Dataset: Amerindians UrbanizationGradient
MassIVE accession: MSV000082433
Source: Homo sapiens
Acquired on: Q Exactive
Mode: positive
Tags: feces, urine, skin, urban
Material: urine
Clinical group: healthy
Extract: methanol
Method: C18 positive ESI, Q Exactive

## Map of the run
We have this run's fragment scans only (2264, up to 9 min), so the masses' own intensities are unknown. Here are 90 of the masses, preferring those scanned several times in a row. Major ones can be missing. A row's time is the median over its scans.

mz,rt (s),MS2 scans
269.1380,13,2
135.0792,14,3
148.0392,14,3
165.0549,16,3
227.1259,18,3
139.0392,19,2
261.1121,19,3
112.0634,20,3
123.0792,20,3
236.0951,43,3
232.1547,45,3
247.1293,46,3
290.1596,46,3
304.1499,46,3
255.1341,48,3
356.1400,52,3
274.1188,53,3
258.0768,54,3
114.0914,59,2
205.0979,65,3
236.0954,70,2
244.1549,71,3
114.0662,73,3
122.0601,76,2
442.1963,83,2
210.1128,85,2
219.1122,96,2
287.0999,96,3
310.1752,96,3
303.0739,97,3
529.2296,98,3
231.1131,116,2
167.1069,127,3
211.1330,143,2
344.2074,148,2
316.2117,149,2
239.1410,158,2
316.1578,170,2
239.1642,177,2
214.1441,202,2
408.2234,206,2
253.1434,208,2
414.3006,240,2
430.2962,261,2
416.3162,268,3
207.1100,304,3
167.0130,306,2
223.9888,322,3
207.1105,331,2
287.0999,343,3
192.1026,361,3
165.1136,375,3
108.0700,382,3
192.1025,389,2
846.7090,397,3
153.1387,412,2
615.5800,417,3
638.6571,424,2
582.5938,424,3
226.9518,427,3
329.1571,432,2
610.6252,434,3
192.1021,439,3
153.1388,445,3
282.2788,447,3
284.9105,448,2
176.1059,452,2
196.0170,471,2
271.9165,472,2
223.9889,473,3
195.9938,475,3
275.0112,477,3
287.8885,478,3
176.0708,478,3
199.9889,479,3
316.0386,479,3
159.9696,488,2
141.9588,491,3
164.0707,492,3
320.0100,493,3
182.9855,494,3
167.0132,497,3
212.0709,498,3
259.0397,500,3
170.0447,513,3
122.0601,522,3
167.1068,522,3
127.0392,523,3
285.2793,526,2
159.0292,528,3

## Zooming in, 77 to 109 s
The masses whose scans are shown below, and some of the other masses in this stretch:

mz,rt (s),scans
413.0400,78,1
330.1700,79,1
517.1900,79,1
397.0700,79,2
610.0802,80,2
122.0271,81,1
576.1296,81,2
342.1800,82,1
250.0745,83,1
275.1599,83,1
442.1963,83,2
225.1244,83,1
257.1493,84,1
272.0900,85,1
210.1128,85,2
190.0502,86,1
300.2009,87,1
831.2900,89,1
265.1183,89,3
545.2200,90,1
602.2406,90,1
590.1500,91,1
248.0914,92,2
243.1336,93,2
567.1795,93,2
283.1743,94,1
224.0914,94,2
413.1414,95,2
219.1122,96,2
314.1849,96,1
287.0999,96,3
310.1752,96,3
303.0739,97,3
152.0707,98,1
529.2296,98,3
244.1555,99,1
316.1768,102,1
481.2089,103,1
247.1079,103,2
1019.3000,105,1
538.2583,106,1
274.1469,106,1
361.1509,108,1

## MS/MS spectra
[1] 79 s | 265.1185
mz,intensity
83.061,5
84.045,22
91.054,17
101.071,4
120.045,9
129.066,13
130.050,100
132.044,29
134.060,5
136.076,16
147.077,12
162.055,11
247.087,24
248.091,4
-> Ion C13H17N2O4+, likely [M+H]+ of C13H16N2O4; structure open.
Peak assignments:
  83.061 C4H7N2+
  84.045 C4H6NO+
  91.054 C7H7+
  120.045 C7H6NO+
  129.066 C5H9N2O2+
  130.050 C5H8NO3+
  132.044 C8H6NO+
  134.060 C8H8NO+
  136.076 C8H10NO+
  147.077 C5H11N2O3+
  162.055 C9H8NO2+
Ranked candidates for C13H16N2O4 [M+H]+:
  Phenylacetylglutamine, NC(=O)CCC(NC(=O)Cc1ccccc1)C(=O)O (0.10)
  none of these (0.90)

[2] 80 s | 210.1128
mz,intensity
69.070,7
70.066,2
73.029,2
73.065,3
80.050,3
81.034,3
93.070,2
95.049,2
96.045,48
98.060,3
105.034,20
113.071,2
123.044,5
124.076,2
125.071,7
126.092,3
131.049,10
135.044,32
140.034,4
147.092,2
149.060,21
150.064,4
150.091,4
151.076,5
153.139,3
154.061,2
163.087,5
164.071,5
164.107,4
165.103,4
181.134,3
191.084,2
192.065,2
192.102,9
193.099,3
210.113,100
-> Ion formula C11H16NO3+; adduct and structure open.
Peak assignments:
  69.070 C5H9+
  70.066 C4H8N+
  73.029 C3H5O2+
  73.065 C4H9O+
  80.050 C5H6N+
  81.034 C5H5O+
  93.070 C7H9+
  95.049 C6H7O+
  96.045 C5H6NO+
  98.060 C5H8NO+
  105.034 C7H5O+
  123.044 C7H7O2+ (C4H9NO lost)
  124.076 C7H10NO+ (C4H6O2 lost)
  126.092 C7H12NO+ (C4H4O2 lost)
  131.049 C9H7O+
  135.044 C8H7O2+ (C3H9NO lost)
  140.034 C6H6NO3+ (C5H10 lost)
  149.060 C9H9O2+ (C2H7NO lost)
  150.091 C9H12NO+ (C2H4O2 lost)
  151.076 C9H11O2+ (C2H5NO lost)
  164.071 C9H10NO2+ (C2H6O lost)
  164.107 C10H14NO+ (CH2O2 lost)
  192.102 C11H14NO2+ (H2O lost)
  210.113 C11H16NO3+ precursor

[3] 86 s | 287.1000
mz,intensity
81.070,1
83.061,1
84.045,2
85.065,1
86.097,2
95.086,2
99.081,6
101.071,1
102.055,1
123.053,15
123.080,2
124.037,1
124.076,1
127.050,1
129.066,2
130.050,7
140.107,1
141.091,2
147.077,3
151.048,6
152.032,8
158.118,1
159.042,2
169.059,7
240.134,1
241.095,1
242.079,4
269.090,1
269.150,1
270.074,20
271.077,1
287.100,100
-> [M+Na]+ of C13H16N2O4: Phenylacetylglutamine, NC(=O)CCC(NC(=O)Cc1ccccc1)C(=O)O. Class: Carboxylic acids and derivatives.
Peak assignments:
  81.070 C6H9+
  84.045 C4H6NO+
  85.065 C5H9O+
  86.097 C5H12N+
  95.086 C7H11+
  99.081 C6H11O+
  101.071 C4H9N2O+
  123.053 C4H8N2NaO+
  123.080 C8H11O+
  124.076 C7H10NO+
  127.050 C5H7N2O2+
  129.066 C5H9N2O2+
  130.050 C5H8NO3+ from *C(CCC(N)=O)C(=O)O
  140.107 C8H14NO+
  141.091 C8H13O2+
  147.077 C5H11N2O3+ from *NC(CCC(N)=O)C(=O)O
  151.048 C5H8N2NaO2+
  152.032 C5H7NNaO3+
  159.042 C8H8NaO2+
  169.059 C5H10N2NaO3+
  241.095 C12H14N2NaO2+ (CH2O2 lost)
  242.079 C12H13NNaO3+ (CH3NO lost)
  270.074 C13H13NNaO4+ (NH3 lost)
  287.100 C13H16N2NaO4+ precursor
Ranked candidates for C13H16N2O4 [M+Na]+:
  Phenylacetylglutamine, NC(=O)CCC(NC(=O)Cc1ccccc1)C(=O)O (0.91)
  none of these (0.09)

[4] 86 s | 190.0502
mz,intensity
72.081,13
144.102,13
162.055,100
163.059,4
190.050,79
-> Ion C10H8NO3+, likely [M+H]+ of C10H7NO3; structure open.
Peak assignments:
  162.055 C9H8NO2+ (CO lost)
  190.050 C10H8NO3+ precursor

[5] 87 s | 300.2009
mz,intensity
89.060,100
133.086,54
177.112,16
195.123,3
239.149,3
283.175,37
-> [M+NH4]+ of C12H26O7: Hexaethylene glycol, OCCOCCOCCOCCOCCOCCO. Class: Organooxygen compounds.
Peak assignments:
  89.060 C4H9O2+ from *CCOCCO
  133.086 C6H13O3+ from *CCOCCOCCO
  283.175 C12H27O7+ (NH3 lost)
Ranked candidates for C12H26O7 [M+NH4]+:
  Hexaethylene glycol, OCCOCCOCCOCCOCCOCCO (0.93)
  none of these (0.07)

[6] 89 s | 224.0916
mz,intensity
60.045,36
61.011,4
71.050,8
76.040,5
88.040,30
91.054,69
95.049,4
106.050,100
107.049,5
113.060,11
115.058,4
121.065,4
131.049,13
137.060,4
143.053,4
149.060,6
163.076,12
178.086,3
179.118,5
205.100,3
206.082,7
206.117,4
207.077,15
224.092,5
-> Ion formula C11H14NO4+; adduct and structure open. Class: Carboxylic acids and derivatives. Possibly formed in the source.
Peak assignments:
  60.045 C2H6NO+
  71.050 C4H7O+
  76.040 C2H6NO2+
  88.040 C3H6NO2+
  91.054 C7H7+
  106.050 C3H8NO3+
  107.049 C7H7O+
  113.060 C6H9O2+
  121.065 C8H9O+
  131.049 C9H7O+ (C2H7NO3 lost)
  137.060 C8H9O2+ (C3H5NO2 lost)
  149.060 C9H9O2+ (C2H5NO2 lost)
  163.076 C10H11O2+ (CH3NO2 lost)
  206.082 C11H12NO3+ (H2O lost)
  224.092 C11H14NO4+ precursor

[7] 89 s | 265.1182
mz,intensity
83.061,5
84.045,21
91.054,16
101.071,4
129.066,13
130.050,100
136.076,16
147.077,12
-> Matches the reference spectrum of Phenylacetylglutamine. Formula C13H16N2O4, ion [M+H]+, structure NC(=O)CCC(NC(=O)Cc1ccccc1)C(=O)O. Belongs to Organic acids and derivatives > Carboxylic acids and derivatives.
Peak assignments:
  83.061 C4H7N2+
  84.045 C4H6NO+
  91.054 C7H7+ benzyl/tropylium
  101.071 C4H9N2O+
  129.066 C5H9N2O2+
  130.050 C5H8NO3+ from *C(CCC(N)=O)C(=O)O
  136.076 C8H10NO+ from *NC(=O)Cc1ccccc1
  147.077 C5H11N2O3+ from *NC(CCC(N)=O)C(=O)O

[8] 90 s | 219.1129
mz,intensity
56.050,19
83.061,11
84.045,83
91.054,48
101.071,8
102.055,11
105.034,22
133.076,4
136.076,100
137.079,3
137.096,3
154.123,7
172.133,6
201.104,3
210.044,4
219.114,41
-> Ion C12H15N2O2+, likely [M+H]+ of C12H14N2O2; structure open.
Peak assignments:
  56.050 C3H6N+
  83.061 C4H7N2+
  84.045 C4H6NO+
  91.054 C7H7+
  101.071 C4H9N2O+
  102.055 C4H8NO2+
  105.034 C7H5O+
  136.076 C8H10NO+ (C4H5NO lost)
  219.114 C12H15N2O2+ precursor

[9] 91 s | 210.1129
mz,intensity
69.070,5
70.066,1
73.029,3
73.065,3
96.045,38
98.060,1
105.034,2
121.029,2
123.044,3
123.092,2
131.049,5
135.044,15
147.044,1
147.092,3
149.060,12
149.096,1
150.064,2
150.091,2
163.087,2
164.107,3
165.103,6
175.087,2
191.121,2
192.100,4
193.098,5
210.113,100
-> Ion formula C11H16NO3+; adduct and structure open.
Peak assignments:
  69.070 C5H9+
  73.029 C3H5O2+
  73.065 C4H9O+
  96.045 C5H6NO+
  105.034 C7H5O+
  121.029 C7H5O2+ (C4H11NO lost)
  123.044 C7H7O2+ (C4H9NO lost)
  131.049 C9H7O+
  135.044 C8H7O2+ (C3H9NO lost)
  149.060 C9H9O2+ (C2H7NO lost)
  150.091 C9H12NO+ (C2H4O2 lost)
  164.107 C10H14NO+ (CH2O2 lost)
  210.113 C11H16NO3+ precursor

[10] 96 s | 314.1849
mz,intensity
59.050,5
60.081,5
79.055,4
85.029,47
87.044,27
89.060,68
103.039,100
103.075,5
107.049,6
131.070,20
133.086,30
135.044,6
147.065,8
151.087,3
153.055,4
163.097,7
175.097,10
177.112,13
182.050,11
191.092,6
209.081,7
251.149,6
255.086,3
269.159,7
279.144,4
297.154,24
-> Small ions: 103.039 C4H7O3+, 89.060 C4H9O2+, 87.044 C4H7O2+, 85.029 C4H5O2+.

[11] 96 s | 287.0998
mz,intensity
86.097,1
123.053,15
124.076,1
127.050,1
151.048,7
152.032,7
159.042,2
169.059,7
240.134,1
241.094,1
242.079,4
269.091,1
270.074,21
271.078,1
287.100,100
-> Phenylacetylglutamine, C13H16N2O4, [M+Na]+, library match (level 2). SMILES NC(=O)CCC(NC(=O)Cc1ccccc1)C(=O)O Isomers are not excluded. Class: Carboxylic acids and derivatives.
Peak assignments:
  123.053 C4H8N2NaO+
  151.048 C5H8N2NaO2+
  152.032 C5H7NNaO3+
  169.059 C5H10N2NaO3+
  270.074 C13H13NNaO4+ (NH3 lost)
  287.100 C13H16N2NaO4+ precursor

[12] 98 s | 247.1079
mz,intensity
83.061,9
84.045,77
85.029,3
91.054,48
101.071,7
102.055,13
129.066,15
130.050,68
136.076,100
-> [M+H-H2O]+ of C13H16N2O4: Phenylacetylglutamine, NC(=O)CCC(NC(=O)Cc1ccccc1)C(=O)O. Class: Carboxylic acids and derivatives.
Peak assignments:
  83.061 C4H7N2+
  84.045 C4H6NO+
  91.054 C7H7+ benzyl/tropylium
  101.071 C4H9N2O+
  102.055 C4H8NO2+
  129.066 C5H9N2O2+
  130.050 C5H8NO3+ from *C(CCC(N)=O)C(=O)O
  136.076 C8H10NO+ from *NC(=O)Cc1ccccc1
Ranked candidates:
  Phenylacetylglutamine, NC(=O)CCC(NC(=O)Cc1ccccc1)C(=O)O as [M+H-H2O]+ (0.90)
  Antineoplaston A10, O=C1CCC(NC(=O)Cc2ccccc2)C(=O)N1 as [M+H]+ (0.07)
  none of these (0.03)

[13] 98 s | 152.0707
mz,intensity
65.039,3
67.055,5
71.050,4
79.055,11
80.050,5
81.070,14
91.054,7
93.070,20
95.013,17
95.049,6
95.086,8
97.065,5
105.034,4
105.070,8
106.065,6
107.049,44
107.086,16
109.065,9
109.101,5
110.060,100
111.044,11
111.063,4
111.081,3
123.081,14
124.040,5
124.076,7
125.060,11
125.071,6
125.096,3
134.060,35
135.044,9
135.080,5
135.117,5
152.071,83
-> Ion formula C8H10NO2+; adduct and structure open.
Peak assignments:
  67.055 C5H7+ (C3H3NO2 lost)
  71.050 C4H7O+ (C4H3NO lost)
  79.055 C6H7+ (C2H3NO2 lost)
  80.050 C5H6N+ (C3H4O2 lost)
  81.070 C6H9+ (C2HNO2 lost)
  91.054 C7H7+ (CH3NO2 lost)
  93.070 C7H9+ (CHNO2 lost)
  95.013 C5H3O2+ (C3H7N lost)
  95.049 C6H7O+ (C2H3NO lost)
  97.065 C6H9O+ (C2HNO lost)
  105.034 C7H5O+ (CH5NO lost)
  106.065 C7H8N+ (CH2O2 lost)
  107.049 C7H7O+ (CH3NO lost)
  109.065 C7H9O+ (HNCO lost)
  110.060 C6H8NO+ (C2H2O lost)
  111.044 C6H7O2+ (C2H3N lost)
  124.040 C6H6NO2+ (C2H4 lost)
  124.076 C7H10NO+ (CO lost)
  125.060 C7H9O2+ (HCN lost)
  134.060 C8H8NO+ (H2O lost)
  135.044 C8H7O2+ (NH3 lost)
  152.071 C8H10NO2+ precursor

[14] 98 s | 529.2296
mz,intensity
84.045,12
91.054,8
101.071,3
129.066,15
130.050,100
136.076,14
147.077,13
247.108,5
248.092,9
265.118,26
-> This mass peaks at the same time as that of scan 3, and together they fit one molecule, C13H16N2O4, as [M+Na]+ there and [2M+H]+ here. The ion is then C26H33N4O8+.
Peak assignments:
  84.045 C4H6NO+
  91.054 C7H7+
  129.066 C5H9N2O2+
  130.050 C5H8NO3+
  136.076 C8H10NO+
  147.077 C5H11N2O3+
  247.108 C13H15N2O3+
  248.092 C13H14NO4+
  265.118 C13H17N2O4+

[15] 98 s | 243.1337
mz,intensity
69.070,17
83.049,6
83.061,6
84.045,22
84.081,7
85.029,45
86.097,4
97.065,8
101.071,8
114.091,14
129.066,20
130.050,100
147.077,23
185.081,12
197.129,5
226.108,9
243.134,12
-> Ion C11H19N2O4+, likely [M+H]+ of C11H18N2O4; structure open. Class: Carboxylic acids and derivatives.
Peak assignments:
  69.070 C5H9+
  83.049 C5H7O+
  83.061 C4H7N2+
  84.045 C4H6NO+
  84.081 C5H10N+
  85.029 C4H5O2+
  97.065 C6H9O+
  101.071 C4H9N2O+
  114.091 C6H12NO+
  129.066 C5H9N2O2+
  130.050 C5H8NO3+
  147.077 C5H11N2O3+ (C6H8O lost)
  185.081 C9H13O4+ (C2H6N2 lost)
  197.129 C10H17N2O2+ (CH2O2 lost)
  226.108 C11H16NO4+ (NH3 lost)
  243.134 C11H19N2O4+ precursor

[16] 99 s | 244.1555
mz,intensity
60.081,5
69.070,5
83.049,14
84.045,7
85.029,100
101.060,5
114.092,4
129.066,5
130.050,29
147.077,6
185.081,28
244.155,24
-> acylcarnitine; CAR 5:1; C12H21NO4; [M+H]+.
Peak assignments:
  60.081 C3H10N+
  69.070 C5H9+
  83.049 C5H7O+
  84.045 C4H6NO+
  85.029 C4H5O2+
  101.060 C5H9O2+
  130.050 C5H8NO3+
  185.081 C9H13O4+ (C3H9N lost)
  244.155 C12H22NO4+ precursor

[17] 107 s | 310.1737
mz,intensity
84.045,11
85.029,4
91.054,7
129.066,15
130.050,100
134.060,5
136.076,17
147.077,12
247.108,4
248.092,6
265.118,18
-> Ion C15H24N3O4+, likely [M+NH4]+ of C15H20N2O4; structure open. Class: Carboxylic acids and derivatives.
Peak assignments:
  84.045 C4H6NO+
  85.029 C4H5O2+
  91.054 C7H7+
  129.066 C5H9N2O2+
  130.050 C5H8NO3+
  134.060 C8H8NO+
  136.076 C8H10NO+
  147.077 C5H11N2O3+
  247.108 C13H15N2O3+
  265.118 C13H17N2O4+ (C2H7N lost)
Ranked candidates for C15H20N2O4 [M+NH4]+:
  Phenyl-butyryl-glutamine, NC(=O)CCC(NC(=O)CCCc1ccccc1)C(=O)O (0.14)
  none of these (0.86)

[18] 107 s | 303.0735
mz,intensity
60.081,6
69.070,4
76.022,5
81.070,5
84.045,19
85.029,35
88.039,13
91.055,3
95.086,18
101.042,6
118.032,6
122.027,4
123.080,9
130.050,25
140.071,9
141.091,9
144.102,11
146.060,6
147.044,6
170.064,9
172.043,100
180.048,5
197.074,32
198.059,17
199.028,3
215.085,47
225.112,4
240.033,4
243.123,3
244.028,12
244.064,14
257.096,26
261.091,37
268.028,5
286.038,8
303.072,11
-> This mass peaks at the same time as that of scan 3, and the two masses fit one molecule, C13H16N2O4, as [M+Na]+ there and [M+K]+ here. That would make the ion C13H16KN2O4+.

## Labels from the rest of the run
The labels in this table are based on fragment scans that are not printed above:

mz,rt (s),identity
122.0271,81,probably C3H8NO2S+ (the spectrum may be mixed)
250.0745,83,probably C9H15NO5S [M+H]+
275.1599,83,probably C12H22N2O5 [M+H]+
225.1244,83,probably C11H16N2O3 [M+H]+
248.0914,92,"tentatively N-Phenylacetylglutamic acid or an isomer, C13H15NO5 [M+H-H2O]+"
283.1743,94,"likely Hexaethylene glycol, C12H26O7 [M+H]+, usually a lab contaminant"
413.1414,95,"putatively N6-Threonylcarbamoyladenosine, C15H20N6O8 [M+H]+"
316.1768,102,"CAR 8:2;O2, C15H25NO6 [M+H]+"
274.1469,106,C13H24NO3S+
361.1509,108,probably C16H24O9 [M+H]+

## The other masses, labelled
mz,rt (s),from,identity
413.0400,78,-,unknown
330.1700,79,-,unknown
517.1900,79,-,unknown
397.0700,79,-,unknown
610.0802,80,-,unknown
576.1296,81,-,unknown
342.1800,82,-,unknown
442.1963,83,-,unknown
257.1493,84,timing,probably [M+H-H2O]+ of the molecule that gives 275.1599 (C12H22N2O5)
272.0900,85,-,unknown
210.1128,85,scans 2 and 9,C11H16NO3+
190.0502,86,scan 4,probably C10H7NO3 [M+H]+
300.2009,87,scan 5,"Hexaethylene glycol, C12H26O7 [M+NH4]+, usually a lab contaminant"
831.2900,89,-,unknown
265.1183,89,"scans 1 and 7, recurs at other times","putatively Phenylacetylglutamine, C13H16N2O4 [M+H]+ (perhaps background, or a peak's tail)"
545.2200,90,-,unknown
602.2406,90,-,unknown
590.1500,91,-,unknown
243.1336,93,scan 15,probably C11H18N2O4 [M+H]+
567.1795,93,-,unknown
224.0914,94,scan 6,C11H14NO4+
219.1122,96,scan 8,probably C12H14N2O2 [M+H]+
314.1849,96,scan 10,unknown
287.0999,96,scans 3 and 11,"Phenylacetylglutamine, C13H16N2O4 [M+Na]+"
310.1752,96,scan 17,probably C15H20N2O4 [M+NH4]+
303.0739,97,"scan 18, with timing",probably [M+K]+ of the molecule that gives 287.0999 (Phenylacetylglutamine)
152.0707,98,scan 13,C8H10NO2+
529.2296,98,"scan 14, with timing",probably [2M+H]+ of the molecule that gives 287.0999 (Phenylacetylglutamine)
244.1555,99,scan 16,"CAR 5:1, C12H21NO4 [M+H]+"
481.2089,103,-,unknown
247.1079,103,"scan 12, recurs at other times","Phenylacetylglutamine, C13H16N2O4 [M+H-H2O]+ (perhaps background, or a peak's tail)"
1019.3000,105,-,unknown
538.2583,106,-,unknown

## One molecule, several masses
- At 83 s, 2 masses probably come from one molecule, C12H22N2O5: 275.1599 [M+H]+ and 257.1493 [M+H-H2O]+.
- At 96 s, 3 masses probably come from one molecule, Phenylacetylglutamine (C13H16N2O4): 287.0999 [M+Na]+, 303.0739 [M+K]+ and 529.2296 [2M+H]+.